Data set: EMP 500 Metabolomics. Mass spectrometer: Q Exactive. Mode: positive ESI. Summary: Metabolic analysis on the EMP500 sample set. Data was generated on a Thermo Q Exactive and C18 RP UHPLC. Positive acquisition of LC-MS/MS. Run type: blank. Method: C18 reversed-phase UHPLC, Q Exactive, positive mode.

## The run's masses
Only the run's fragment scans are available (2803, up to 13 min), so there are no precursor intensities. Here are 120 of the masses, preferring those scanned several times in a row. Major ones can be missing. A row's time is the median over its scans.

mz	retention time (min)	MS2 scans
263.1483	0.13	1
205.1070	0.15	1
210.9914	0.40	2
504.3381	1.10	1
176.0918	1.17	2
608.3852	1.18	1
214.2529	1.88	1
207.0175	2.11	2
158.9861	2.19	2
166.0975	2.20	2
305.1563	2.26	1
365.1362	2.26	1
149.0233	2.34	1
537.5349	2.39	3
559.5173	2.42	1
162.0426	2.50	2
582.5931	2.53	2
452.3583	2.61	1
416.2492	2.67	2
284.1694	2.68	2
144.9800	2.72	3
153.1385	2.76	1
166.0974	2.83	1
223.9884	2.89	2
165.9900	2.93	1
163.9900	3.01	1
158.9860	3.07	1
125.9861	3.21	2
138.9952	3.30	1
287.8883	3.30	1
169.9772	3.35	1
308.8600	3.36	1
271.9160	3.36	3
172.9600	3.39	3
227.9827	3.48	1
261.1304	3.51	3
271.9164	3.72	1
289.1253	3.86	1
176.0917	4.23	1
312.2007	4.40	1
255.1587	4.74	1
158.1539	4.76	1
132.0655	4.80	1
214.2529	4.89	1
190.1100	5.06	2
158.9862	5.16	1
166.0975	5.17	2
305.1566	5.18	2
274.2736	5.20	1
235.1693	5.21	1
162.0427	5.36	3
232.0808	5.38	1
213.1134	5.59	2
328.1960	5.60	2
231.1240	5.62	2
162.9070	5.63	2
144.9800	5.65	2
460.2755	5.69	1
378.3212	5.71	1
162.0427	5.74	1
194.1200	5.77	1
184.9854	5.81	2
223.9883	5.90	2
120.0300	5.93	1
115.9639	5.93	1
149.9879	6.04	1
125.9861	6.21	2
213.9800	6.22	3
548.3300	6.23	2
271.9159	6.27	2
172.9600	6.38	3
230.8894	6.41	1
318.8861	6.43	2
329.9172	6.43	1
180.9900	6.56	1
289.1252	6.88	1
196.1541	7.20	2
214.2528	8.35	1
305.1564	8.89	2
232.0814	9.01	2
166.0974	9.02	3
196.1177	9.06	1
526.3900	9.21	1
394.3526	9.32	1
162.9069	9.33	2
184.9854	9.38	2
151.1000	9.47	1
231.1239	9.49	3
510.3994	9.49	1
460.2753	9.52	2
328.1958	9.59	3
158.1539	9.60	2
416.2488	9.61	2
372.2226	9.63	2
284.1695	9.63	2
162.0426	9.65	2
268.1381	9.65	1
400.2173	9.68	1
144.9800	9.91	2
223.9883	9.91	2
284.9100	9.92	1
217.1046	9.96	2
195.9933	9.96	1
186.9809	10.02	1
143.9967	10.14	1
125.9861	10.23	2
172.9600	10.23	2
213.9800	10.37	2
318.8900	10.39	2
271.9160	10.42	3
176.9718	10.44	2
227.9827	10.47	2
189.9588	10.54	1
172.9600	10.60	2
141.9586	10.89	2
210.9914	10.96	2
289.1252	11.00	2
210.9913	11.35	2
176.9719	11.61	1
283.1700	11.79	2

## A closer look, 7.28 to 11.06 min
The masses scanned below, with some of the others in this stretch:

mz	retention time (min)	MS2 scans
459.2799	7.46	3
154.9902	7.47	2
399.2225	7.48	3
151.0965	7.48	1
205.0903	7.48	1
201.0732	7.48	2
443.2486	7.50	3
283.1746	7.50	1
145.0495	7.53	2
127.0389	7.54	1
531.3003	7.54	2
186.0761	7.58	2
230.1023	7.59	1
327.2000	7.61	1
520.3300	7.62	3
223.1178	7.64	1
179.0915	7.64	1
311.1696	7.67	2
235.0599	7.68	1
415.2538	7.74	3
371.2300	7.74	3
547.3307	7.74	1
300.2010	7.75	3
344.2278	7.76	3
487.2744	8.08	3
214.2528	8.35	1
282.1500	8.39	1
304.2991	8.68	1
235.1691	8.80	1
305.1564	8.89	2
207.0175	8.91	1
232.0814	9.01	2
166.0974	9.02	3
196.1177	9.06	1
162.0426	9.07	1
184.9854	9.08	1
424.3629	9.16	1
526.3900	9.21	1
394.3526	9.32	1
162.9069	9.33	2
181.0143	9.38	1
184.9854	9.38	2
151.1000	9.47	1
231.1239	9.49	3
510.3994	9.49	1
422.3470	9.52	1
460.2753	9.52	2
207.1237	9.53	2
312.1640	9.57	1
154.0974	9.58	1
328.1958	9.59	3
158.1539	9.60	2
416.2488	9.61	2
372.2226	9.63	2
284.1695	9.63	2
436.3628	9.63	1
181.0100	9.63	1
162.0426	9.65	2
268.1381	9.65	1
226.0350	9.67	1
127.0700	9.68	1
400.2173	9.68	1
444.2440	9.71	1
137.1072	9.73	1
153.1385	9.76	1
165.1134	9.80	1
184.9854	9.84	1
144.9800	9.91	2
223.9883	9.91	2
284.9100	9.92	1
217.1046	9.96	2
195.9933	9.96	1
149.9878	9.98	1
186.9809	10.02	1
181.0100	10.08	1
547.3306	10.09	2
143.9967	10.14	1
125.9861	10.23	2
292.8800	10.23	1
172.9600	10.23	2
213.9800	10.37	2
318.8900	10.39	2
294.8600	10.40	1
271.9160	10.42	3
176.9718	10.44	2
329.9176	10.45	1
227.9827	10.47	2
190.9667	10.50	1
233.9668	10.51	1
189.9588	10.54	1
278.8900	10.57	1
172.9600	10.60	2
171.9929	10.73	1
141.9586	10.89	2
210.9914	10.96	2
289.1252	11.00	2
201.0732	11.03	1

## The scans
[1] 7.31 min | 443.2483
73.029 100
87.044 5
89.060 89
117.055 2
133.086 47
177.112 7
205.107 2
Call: Likely formula C19H38O11 ([M+H]+, ion C19H39O11+). Confidence 0.76.
Chance of each structure for C19H38O11 [M+H]+:
  0.17 O=COCCOCCOCCOCCOCCOCCOCCOCCOCCO (in silico)
  0.05 O=C(O)CCOCCOCCOCCOCCOCCOCCOCCOCCO
  0.78 not listed
Peak formulas, by exact mass:
  m/z 73.029 C3H5O2+
  m/z 87.044 C4H7O2+
  m/z 89.060 C4H9O2+
  m/z 177.112 C8H17O4+

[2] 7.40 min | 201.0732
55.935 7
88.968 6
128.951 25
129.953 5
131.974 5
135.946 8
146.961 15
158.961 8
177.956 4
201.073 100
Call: Likely inorganic or metal-containing ion. A better scan would help confirm this. Confidence 0.78.

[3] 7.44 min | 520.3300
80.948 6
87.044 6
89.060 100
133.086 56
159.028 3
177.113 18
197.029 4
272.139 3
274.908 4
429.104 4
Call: undecaethylene glycol, OCCOCCOCCOCCOCCOCCOCCOCCOCCOCCOCCO; C22H46O12, [M+NH4]+. No standard was run. Confidence 0.94.
Chance of each structure for C22H46O12 [M+NH4]+:
  0.94 undecaethylene glycol, OCCOCCOCCOCCOCCOCCOCCOCCOCCOCCOCCO
  0.06 not listed
Peak formulas, by exact mass:
  m/z 87.044 C4H7O2+
  m/z 89.060 C4H9O2+ (*CCOCCO)
  m/z 177.113 C8H17O4+ (*CCOCCOCCOCCO)

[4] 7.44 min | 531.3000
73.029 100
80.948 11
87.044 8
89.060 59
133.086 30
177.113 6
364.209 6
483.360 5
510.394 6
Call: Tentative composition C23H47O13+. Confidence 0.70.
Chance of each structure for C23H46O13 [M+H]+:
  0.11 O=C(O)CCOCCOCCOCCOCCOCCOCCOCCOCCOCCOCCO
  0.07 O=COCCOCCOCCOCCOCCOCCOCCOCCOCCOCCOCCO (in silico)
  0.06 COC(=O)COCCOCCOCCOCCOCCOCCOCCOCCOCCOCCO
  0.76 not listed
Peak formulas, by exact mass:
  m/z 73.029 C3H5O2+
  m/z 87.044 C4H7O2+
  m/z 89.060 C4H9O2+
  m/z 177.113 C8H17O4+

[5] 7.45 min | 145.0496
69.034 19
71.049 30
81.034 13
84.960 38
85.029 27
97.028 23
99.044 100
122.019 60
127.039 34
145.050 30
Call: Tentative composition C6H9O4+. Confidence 0.88.
Peak formulas, by exact mass:
  m/z 69.034 C4H5O+ loss of C2H4O3
  m/z 71.049 C4H7O+ loss of C2H2O3
  m/z 81.034 C5H5O+ loss of CH2O2 + H2O
  m/z 85.029 C4H5O2+ loss of C2H4O2
  m/z 97.028 C5H5O2+ loss of CH4O2
  m/z 99.044 C5H7O2+ loss of CH2O2
  m/z 127.039 C6H7O3+ loss of H2O
  m/z 145.050 C6H9O4+ (precursor)

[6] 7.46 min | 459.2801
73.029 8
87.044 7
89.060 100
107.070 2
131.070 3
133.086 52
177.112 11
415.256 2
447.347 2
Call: decaethylene glycol, OCCOCCOCCOCCOCCOCCOCCOCCOCCOCCO; C20H42O11, [M+H]+. No standard was run. Confidence 0.92.
Chance of each structure for C20H42O11 [M+H]+:
  0.92 decaethylene glycol, OCCOCCOCCOCCOCCOCCOCCOCCOCCOCCO
  0.08 not listed
Peak formulas, by exact mass:
  m/z 73.029 C3H5O2+
  m/z 87.044 C4H7O2+
  m/z 89.060 C4H9O2+ (*CCOCCO)
  m/z 177.112 C8H17O4+ (*CCOCCOCCOCCO)

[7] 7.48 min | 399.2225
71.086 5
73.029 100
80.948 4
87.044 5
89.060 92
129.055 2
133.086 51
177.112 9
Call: Likely formula C17H34O10 ([M+H]+, ion C17H35O10+). Confidence 0.93.
Chance of each structure for C17H34O10 [M+H]+:
  0.17 O=COCCOCCOCCOCCOCCOCCOCCOCCO (in silico)
  0.15 O=C(O)CCOCCOCCOCCOCCOCCOCCOCCO
  0.68 not listed
Peak formulas, by exact mass:
  m/z 71.086 C5H11+
  m/z 73.029 C3H5O2+
  m/z 87.044 C4H7O2+
  m/z 89.060 C4H9O2+
  m/z 177.112 C8H17O4+

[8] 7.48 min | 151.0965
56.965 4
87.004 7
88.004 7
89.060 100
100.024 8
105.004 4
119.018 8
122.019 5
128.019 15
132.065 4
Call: [M+H]+ of C6H14O4; a weak lead is Triethylene glycol, OCCOCCOCCO or something close to it. Confidence 0.51.
Chance of each structure for C6H14O4 [M+H]+:
  0.46 Triethylene glycol, OCCOCCOCCO
  0.54 not listed
Peak formulas, by exact mass:
  m/z 89.060 C4H9O2+ loss of C2H6O2

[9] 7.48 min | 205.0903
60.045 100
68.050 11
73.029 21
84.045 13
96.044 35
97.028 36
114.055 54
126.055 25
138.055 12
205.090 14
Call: Likely formula C8H15NO6 ([M+H-H2O]+, ion C8H14NO5+). What was isolated is the M+1 isotope of that ion. Confidence 0.76.

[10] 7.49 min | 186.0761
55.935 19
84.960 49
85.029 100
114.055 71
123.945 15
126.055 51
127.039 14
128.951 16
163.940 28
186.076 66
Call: Ion formula C8H12NO4+; adduct and structure open. Confidence 0.99.
Peak formulas, by exact mass:
  m/z 85.029 C4H5O2+ loss of C4H7NO2
  m/z 114.055 C5H8NO2+ loss of C3H4O2
  m/z 126.055 C6H8NO2+ loss of C2H4O2
  m/z 127.039 C6H7O3+ loss of C2H5NO
  m/z 186.076 C8H12NO4+ (precursor)

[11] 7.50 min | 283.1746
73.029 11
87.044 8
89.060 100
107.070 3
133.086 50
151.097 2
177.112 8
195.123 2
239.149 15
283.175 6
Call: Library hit: Hexaethylene glycol; C12H26O7; [M+H]+; OCCOCCOCCOCCOCCOCCO.
Peak formulas, by exact mass:
  m/z 87.044 C4H7O2+
  m/z 89.060 C4H9O2+ (*CCOCCO)
  m/z 151.097 C6H15O4+ (*OCCOCCOCCO)
  m/z 177.112 C8H17O4+ (*CCOCCOCCOCCO)
  m/z 195.123 C8H19O5+ (*OCCOCCOCCOCCO)
  m/z 239.149 C10H23O6+ loss of C2H4O
  m/z 283.175 C12H27O7+ (precursor)

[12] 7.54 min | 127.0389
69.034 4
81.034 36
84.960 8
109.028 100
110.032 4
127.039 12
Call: Ion formula C6H7O3+; adduct and structure open. Confidence 1.00.
Peak formulas, by exact mass:
  m/z 81.034 C5H5O+ loss of CH2O2
  m/z 109.028 C6H5O2+ loss of H2O
  m/z 127.039 C6H7O3+ (precursor)

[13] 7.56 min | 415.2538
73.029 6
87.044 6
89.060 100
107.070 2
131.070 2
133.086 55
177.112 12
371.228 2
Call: Formula C18H38O10, ion [M+H]+. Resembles Nonaethylene glycol (OCCOCCOCCOCCOCCOCCOCCOCCOCCO) but not peak for peak; possibly an isomer.
Peak formulas, by exact mass:
  m/z 87.044 C4H7O2+
  m/z 89.060 C4H9O2+
  m/z 107.070 C4H11O3+
  m/z 131.070 C6H11O3+
  m/z 177.112 C8H17O4+
  m/z 371.228 C16H35O9+ loss of C2H4O

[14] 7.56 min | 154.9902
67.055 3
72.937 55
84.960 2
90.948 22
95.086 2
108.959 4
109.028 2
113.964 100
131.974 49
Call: Likely inorganic or metal-containing ion. Confidence 0.80.

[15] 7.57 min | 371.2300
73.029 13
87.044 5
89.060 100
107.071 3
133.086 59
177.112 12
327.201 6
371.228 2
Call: [M+H]+ of C16H34O9; best candidate, uncertain: Octaethylene glycol, OCCOCCOCCOCCOCCOCCOCCOCCO. Confidence 0.66.
Chance of each structure for C16H34O9 [M+H]+:
  0.66 Octaethylene glycol, OCCOCCOCCOCCOCCOCCOCCOCCO
  0.34 not listed
Peak formulas, by exact mass:
  m/z 73.029 C3H5O2+
  m/z 87.044 C4H7O2+
  m/z 89.060 C4H9O2+
  m/z 177.112 C8H17O4+ loss of C8H18O5
  m/z 327.201 C14H31O8+ loss of C2H4O
  m/z 371.228 C16H35O9+ (precursor)

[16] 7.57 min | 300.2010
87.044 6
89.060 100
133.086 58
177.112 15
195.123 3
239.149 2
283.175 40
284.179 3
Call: Hexaethylene glycol, OCCOCCOCCOCCOCCOCCO; C12H26O7, [M+NH4]+. No standard was run. Confidence 0.95.
Chance of each structure for C12H26O7 [M+NH4]+:
  0.95 Hexaethylene glycol, OCCOCCOCCOCCOCCOCCO
  0.05 not listed
Peak formulas, by exact mass:
  m/z 87.044 C4H7O2+
  m/z 89.060 C4H9O2+ (*CCOCCO)
  m/z 283.175 C12H27O7+ loss of NH3

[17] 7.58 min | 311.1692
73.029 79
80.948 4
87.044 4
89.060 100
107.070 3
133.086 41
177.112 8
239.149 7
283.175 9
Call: [M+H]+ of C13H26O8, probably O=COCCOCCOCCOCCOCCOCCO. Confidence 0.71.
Chance of each structure for C13H26O8 [M+H]+:
  0.71 O=COCCOCCOCCOCCOCCOCCO
  0.03 O=C(O)CCOCCOCCOCCOCCOCCO
  0.26 not listed
Peak formulas, by exact mass:
  m/z 73.029 C3H5O2+
  m/z 89.060 C4H9O2+ (*CCOCCO)
  m/z 177.112 C8H17O4+ (*CCOCCOCCOCCO)
  m/z 239.149 C10H23O6+ loss of C3H4O2
  m/z 283.175 C12H27O7+ loss of CO

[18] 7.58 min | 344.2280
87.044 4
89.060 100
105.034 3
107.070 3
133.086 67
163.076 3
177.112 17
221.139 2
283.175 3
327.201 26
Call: heptaethylene glycol, OCCOCCOCCOCCOCCOCCOCCO; C14H30O8, [M+NH4]+. No standard was run. Confidence 0.96. Class: Organooxygen compounds.
Chance of each structure for C14H30O8 [M+NH4]+:
  0.96 heptaethylene glycol, OCCOCCOCCOCCOCCOCCOCCO
  0.04 not listed
Peak formulas, by exact mass:
  m/z 87.044 C4H7O2+
  m/z 89.060 C4H9O2+ (*CCOCCO)
  m/z 177.112 C8H17O4+ (*CCOCCOCCOCCO)
  m/z 327.201 C14H31O8+ loss of NH3

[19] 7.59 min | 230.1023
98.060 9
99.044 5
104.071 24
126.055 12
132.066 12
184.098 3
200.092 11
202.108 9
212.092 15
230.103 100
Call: Ion formula C10H16NO5+; adduct and structure open. Confidence 0.99.
Peak formulas, by exact mass:
  m/z 98.060 C5H8NO+ loss of C5H8O4
  m/z 99.044 C5H7O2+ loss of C5H9NO3
  m/z 104.071 C4H10NO2+ loss of C6H6O3
  m/z 126.055 C6H8NO2+ loss of C4H8O3
  m/z 132.066 C5H10NO3+ loss of C5H6O2
  m/z 184.098 C9H14NO3+ loss of CH2O2
  m/z 200.092 C9H14NO4+ loss of CH2O
  m/z 202.108 C9H16NO4+ loss of CO
  m/z 212.092 C10H14NO4+ loss of H2O
  m/z 230.103 C10H16NO5+ (precursor)

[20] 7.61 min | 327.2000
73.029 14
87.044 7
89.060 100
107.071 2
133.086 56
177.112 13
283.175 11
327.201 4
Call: heptaethylene glycol, OCCOCCOCCOCCOCCOCCOCCO; C14H30O8, [M+H]+. No standard was run. Confidence 0.99.
Chance of each structure for C14H30O8 [M+H]+:
  0.99 heptaethylene glycol, OCCOCCOCCOCCOCCOCCOCCO
  0.01 not listed
Peak formulas, by exact mass:
  m/z 73.029 C3H5O2+
  m/z 87.044 C4H7O2+
  m/z 89.060 C4H9O2+ (*CCOCCO)
  m/z 177.112 C8H17O4+ (*CCOCCOCCOCCO)
  m/z 283.175 C12H27O7+ loss of C2H4O
  m/z 327.201 C14H31O8+ (precursor)

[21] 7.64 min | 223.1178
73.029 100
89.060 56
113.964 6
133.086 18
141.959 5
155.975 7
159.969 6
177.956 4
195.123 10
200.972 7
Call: [M+H]+ of C9H18O6; a weak lead is 2-[2-[2-(2-hydroxyethoxy)ethoxy]ethoxy]ethyl formate, O=COCCOCCOCCOCCO or something close to it. Confidence 0.52.
Chance of each structure for C9H18O6 [M+H]+:
  0.44 2-[2-[2-(2-hydroxyethoxy)ethoxy]ethoxy]ethyl formate, O=COCCOCCOCCOCCO
  0.56 not listed
Peak formulas, by exact mass:
  m/z 73.029 C3H5O2+ loss of C6H14O4
  m/z 89.060 C4H9O2+ loss of C5H10O4
  m/z 195.123 C8H19O5+ loss of CO

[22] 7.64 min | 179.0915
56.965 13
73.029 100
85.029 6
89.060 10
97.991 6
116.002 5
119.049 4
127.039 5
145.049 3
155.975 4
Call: Tentative composition C7H15O5+. Confidence 0.63.
Chance of each structure for C7H14O5 [M+H]+:
  0.23 2-[2-(2-hydroxyethoxy)ethoxy]ethyl formate, O=COCCOCCOCCO
  0.77 not listed
Peak formulas, by exact mass:
  m/z 73.029 C3H5O2+ loss of C4H10O3
  m/z 85.029 C4H5O2+
  m/z 89.060 C4H9O2+ loss of C3H6O3
  m/z 127.039 C6H7O3+

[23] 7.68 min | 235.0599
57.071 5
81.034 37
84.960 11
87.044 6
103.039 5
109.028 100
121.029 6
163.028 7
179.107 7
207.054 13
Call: [M+H]+ of C12H10O5; a weak lead is Cirsiumaldehyde, O=Cc1ccc(COCc2ccc(C=O)o2)o1 or something close to it. Confidence 0.59.
Chance of each structure for C12H10O5 [M+H]+:
  0.28 Cirsiumaldehyde, O=Cc1ccc(COCc2ccc(C=O)o2)o1
  0.72 not listed
Peak formulas, by exact mass:
  m/z 81.034 C5H5O+ loss of C7H6O4
  m/z 87.044 C4H7O2+ loss of C8H4O3
  m/z 103.039 C4H7O3+ loss of C8H4O2
  m/z 109.028 C6H5O2+ loss of C6H6O3
  m/z 121.029 C7H5O2+ loss of C5H6O3

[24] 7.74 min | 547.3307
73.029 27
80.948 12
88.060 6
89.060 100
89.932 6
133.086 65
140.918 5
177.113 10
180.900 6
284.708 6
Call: Likely dodecaethylene glycol, OCCOCCOCCOCCOCCOCCOCCOCCOCCOCCOCCOCCO or a close isomer (C24H50O13, [M+H]+). Confidence 0.78. Class: Organooxygen compounds.
Chance of each structure for C24H50O13 [M+H]+:
  0.40 dodecaethylene glycol, OCCOCCOCCOCCOCCOCCOCCOCCOCCOCCOCCOCCO
  0.60 not listed
Peak formulas, by exact mass:
  m/z 73.029 C3H5O2+
  m/z 89.060 C4H9O2+
  m/z 177.113 C8H17O4+

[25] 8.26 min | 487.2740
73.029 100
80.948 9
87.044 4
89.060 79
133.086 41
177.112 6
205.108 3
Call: Tentative composition C21H43O12+. Another ion of the same compound would help confirm this. Confidence 0.78.
Peak formulas, by exact mass:
  m/z 73.029 C3H5O2+
  m/z 89.060 C4H9O2+
  m/z 177.112 C8H17O4+

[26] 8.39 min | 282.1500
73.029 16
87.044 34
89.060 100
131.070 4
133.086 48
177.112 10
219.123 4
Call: Small ions: 89.060 C4H9O2+, 87.044 C4H7O2+, 73.029 C3H5O2+. Possible markers: 89.060 (polyethylene glycol unit). No confident formula. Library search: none.

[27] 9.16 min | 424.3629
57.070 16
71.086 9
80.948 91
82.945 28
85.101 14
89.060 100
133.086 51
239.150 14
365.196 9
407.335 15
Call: [M+NH4]+ of C22H46O6; a weak lead is Laureth-5, CCCCCCCCCCCCOCCOCCOCCOCCOCCO or something close to it. A better scan would help confirm this. Confidence 0.64.
Peak formulas, by exact mass:
  m/z 57.070 C4H9+
  m/z 71.086 C5H11+
  m/z 85.101 C6H13+
  m/z 239.150 C10H23O6+ loss of C12H27N
  m/z 407.335 C22H47O6+ loss of NH3

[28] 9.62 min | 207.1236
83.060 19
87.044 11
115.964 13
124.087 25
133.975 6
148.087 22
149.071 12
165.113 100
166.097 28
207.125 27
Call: Likely formula C10H14N4O ([M+H]+, ion C10H15N4O+). Confidence 0.78.
Peak formulas, by exact mass:
  m/z 83.060 C4H7N2+ loss of C6H8N2O
  m/z 124.087 C6H10N3+ loss of C4H5NO
  m/z 148.087 C8H10N3+ loss of C2H5NO
  m/z 149.071 C8H9N2O+ loss of C2H6N2
  m/z 165.113 C8H13N4+ loss of C2H2O
  m/z 166.097 C8H12N3O+ loss of C2H3N
  m/z 207.125 C10H15N4O+ (precursor)

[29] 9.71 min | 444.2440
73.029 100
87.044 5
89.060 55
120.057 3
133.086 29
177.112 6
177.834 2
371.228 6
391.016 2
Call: Likely formula C18H34O11 ([M+NH4]+, ion C18H38NO11+). Confidence 0.81.
Chance of each structure for C18H34O11 [M+NH4]+:
  0.15 O=C(O)CCOCCOCCOCCOCCOCCOCCOCCC(=O)O
  0.14 O=COCCOCCOCCOCCOCCOCCOCCOCCOC=O (in silico)
  0.71 not listed
Peak formulas, by exact mass:
  m/z 73.029 C3H5O2+
  m/z 87.044 C4H7O2+
  m/z 89.060 C4H9O2+
  m/z 177.112 C8H17O4+
  m/z 371.228 C16H35O9+ loss of C2H3NO2

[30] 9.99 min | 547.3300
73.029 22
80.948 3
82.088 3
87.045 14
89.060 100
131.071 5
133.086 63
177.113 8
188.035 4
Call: Likely dodecaethylene glycol, OCCOCCOCCOCCOCCOCCOCCOCCOCCOCCOCCOCCO or a close isomer (C24H50O13, [M+H]+). Confidence 0.81.
Chance of each structure for C24H50O13 [M+H]+:
  0.41 dodecaethylene glycol, OCCOCCOCCOCCOCCOCCOCCOCCOCCOCCOCCOCCO
  0.59 not listed
Peak formulas, by exact mass:
  m/z 73.029 C3H5O2+
  m/z 87.045 C4H7O2+
  m/z 89.060 C4H9O2+
  m/z 131.071 C6H11O3+
  m/z 177.113 C8H17O4+

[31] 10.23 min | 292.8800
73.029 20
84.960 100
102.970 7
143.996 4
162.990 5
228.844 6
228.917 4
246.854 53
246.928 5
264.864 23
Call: Likely inorganic or metal-containing ion. Confidence 0.80.

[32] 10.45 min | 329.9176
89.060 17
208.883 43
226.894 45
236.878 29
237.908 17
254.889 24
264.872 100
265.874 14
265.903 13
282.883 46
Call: Likely inorganic or metal-containing ion. Confidence 0.80.

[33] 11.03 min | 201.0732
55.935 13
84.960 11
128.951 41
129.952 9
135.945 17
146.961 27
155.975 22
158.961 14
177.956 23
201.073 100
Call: Likely inorganic or metal-containing ion. Confidence 0.80.

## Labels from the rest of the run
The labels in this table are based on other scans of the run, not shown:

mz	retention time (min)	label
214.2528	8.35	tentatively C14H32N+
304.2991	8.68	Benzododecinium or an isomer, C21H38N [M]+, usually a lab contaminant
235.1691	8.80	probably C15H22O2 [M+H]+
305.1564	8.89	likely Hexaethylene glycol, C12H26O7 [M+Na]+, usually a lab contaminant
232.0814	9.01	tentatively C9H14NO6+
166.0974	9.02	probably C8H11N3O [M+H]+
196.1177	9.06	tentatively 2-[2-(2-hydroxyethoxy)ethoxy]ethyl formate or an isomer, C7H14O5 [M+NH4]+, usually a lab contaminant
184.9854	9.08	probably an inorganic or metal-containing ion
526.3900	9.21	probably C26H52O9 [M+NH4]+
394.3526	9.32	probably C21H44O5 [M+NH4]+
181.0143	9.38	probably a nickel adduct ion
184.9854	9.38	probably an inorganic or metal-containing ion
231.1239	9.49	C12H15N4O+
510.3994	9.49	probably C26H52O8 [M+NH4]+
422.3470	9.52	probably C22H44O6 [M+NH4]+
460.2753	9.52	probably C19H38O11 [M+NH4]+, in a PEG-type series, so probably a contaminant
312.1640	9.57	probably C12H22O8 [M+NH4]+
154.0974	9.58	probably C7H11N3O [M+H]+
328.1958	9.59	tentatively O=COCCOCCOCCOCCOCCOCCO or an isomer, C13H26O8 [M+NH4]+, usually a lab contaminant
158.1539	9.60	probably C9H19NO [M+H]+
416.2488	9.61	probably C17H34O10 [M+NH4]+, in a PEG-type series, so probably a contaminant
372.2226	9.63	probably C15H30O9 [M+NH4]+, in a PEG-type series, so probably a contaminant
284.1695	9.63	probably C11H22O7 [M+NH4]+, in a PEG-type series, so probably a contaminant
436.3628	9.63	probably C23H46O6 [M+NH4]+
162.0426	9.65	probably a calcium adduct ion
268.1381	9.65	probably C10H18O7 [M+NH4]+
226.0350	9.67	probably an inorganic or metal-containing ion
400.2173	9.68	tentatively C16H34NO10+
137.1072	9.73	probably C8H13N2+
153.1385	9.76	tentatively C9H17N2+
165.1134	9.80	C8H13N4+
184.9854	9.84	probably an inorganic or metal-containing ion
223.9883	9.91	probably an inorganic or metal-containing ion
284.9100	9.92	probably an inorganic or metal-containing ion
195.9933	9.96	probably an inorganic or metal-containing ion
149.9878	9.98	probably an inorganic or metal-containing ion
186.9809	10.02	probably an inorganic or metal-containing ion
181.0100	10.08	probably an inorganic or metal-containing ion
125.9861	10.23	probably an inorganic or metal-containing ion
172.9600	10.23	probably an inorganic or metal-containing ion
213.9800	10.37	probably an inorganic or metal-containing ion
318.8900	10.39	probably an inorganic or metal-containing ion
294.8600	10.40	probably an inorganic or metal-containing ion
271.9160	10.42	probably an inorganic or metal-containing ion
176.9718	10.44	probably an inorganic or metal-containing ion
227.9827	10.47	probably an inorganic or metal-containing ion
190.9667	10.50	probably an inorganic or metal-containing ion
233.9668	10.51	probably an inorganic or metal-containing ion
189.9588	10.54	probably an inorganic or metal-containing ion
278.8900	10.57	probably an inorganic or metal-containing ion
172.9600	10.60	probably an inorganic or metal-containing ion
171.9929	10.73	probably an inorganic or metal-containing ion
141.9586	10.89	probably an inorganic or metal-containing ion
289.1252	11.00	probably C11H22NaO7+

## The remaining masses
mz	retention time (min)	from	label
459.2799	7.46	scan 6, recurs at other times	decaethylene glycol, C20H42O11 [M+H]+, usually a lab contaminant (perhaps background, or a peak's tail)
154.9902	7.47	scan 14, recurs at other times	probably an inorganic or metal-containing ion (perhaps background, or a peak's tail)
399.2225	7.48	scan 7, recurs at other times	probably C17H34O10 [M+H]+ (perhaps background, or a peak's tail)
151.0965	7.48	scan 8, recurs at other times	tentatively Triethylene glycol or an isomer, C6H14O4 [M+H]+, usually a lab contaminant (perhaps background, or a peak's tail)
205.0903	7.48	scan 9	perhaps an isotope peak of C8H14NO5+
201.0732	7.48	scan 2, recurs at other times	probably an inorganic or metal-containing ion (perhaps background, or a peak's tail)
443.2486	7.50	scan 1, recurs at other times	probably C19H38O11 [M+H]+ (perhaps background, or a peak's tail)
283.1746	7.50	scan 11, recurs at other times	putatively Hexaethylene glycol, C12H26O7 [M+H]+, usually a lab contaminant (perhaps background, or a peak's tail)
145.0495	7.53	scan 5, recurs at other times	tentatively C6H9O4+ (perhaps background, or a peak's tail)
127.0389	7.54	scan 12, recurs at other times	C6H7O3+ (perhaps background, or a peak's tail)
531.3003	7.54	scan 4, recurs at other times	tentatively C23H47O13+ (perhaps background, or a peak's tail)
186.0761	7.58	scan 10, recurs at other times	C8H12NO4+ (perhaps background, or a peak's tail)
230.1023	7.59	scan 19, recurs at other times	C10H16NO5+ (perhaps background, or a peak's tail)
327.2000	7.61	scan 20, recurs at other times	heptaethylene glycol, C14H30O8 [M+H]+, usually a lab contaminant (perhaps background, or a peak's tail)
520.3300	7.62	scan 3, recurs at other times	undecaethylene glycol, C22H46O12 [M+NH4]+, usually a lab contaminant (perhaps background, or a peak's tail)
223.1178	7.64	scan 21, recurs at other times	tentatively 2-[2-[2-(2-hydroxyethoxy)ethoxy]ethoxy]ethyl formate or an isomer, C9H18O6 [M+H]+, usually a lab contaminant (perhaps background, or a peak's tail)
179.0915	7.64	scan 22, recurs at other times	tentatively C7H15O5+ (perhaps background, or a peak's tail)
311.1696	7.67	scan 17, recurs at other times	likely O=COCCOCCOCCOCCOCCOCCO, C13H26O8 [M+H]+, usually a lab contaminant (perhaps background, or a peak's tail)
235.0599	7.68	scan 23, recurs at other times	tentatively Cirsiumaldehyde or an isomer, C12H10O5 [M+H]+ (perhaps background, or a peak's tail)
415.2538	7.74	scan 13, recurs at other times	tentatively Nonaethylene glycol or an isomer, C18H38O10 [M+H]+, usually a lab contaminant (perhaps background, or a peak's tail)
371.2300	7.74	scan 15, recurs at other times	tentatively Octaethylene glycol, C16H34O9 [M+H]+, usually a lab contaminant (perhaps background, or a peak's tail)
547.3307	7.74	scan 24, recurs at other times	likely dodecaethylene glycol or an isomer, C24H50O13 [M+H]+, usually a lab contaminant (perhaps background, or a peak's tail)
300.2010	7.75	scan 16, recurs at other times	Hexaethylene glycol, C12H26O7 [M+NH4]+, usually a lab contaminant (perhaps background, or a peak's tail)
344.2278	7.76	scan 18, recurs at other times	heptaethylene glycol, C14H30O8 [M+NH4]+, usually a lab contaminant (perhaps background, or a peak's tail)
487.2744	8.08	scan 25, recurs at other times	tentatively C21H43O12+ (perhaps background, or a peak's tail)
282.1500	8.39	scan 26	unassigned
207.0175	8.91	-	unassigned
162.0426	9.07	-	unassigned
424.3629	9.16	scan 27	tentatively Laureth-5 or an isomer, C22H46O6 [M+NH4]+, usually a lab contaminant
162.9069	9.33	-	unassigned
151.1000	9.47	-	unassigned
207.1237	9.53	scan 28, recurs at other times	probably C10H14N4O [M+H]+ (perhaps background, or a peak's tail)
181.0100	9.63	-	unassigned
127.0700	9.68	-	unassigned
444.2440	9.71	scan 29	probably C18H34O11 [M+NH4]+
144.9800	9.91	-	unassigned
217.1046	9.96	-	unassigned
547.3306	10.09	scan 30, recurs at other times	likely dodecaethylene glycol or an isomer, C24H50O13 [M+H]+, usually a lab contaminant (perhaps background, or a peak's tail)
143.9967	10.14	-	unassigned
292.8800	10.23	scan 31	probably an inorganic or metal-containing ion
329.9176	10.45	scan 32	probably an inorganic or metal-containing ion
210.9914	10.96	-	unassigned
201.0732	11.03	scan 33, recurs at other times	probably an inorganic or metal-containing ion (perhaps background, or a peak's tail)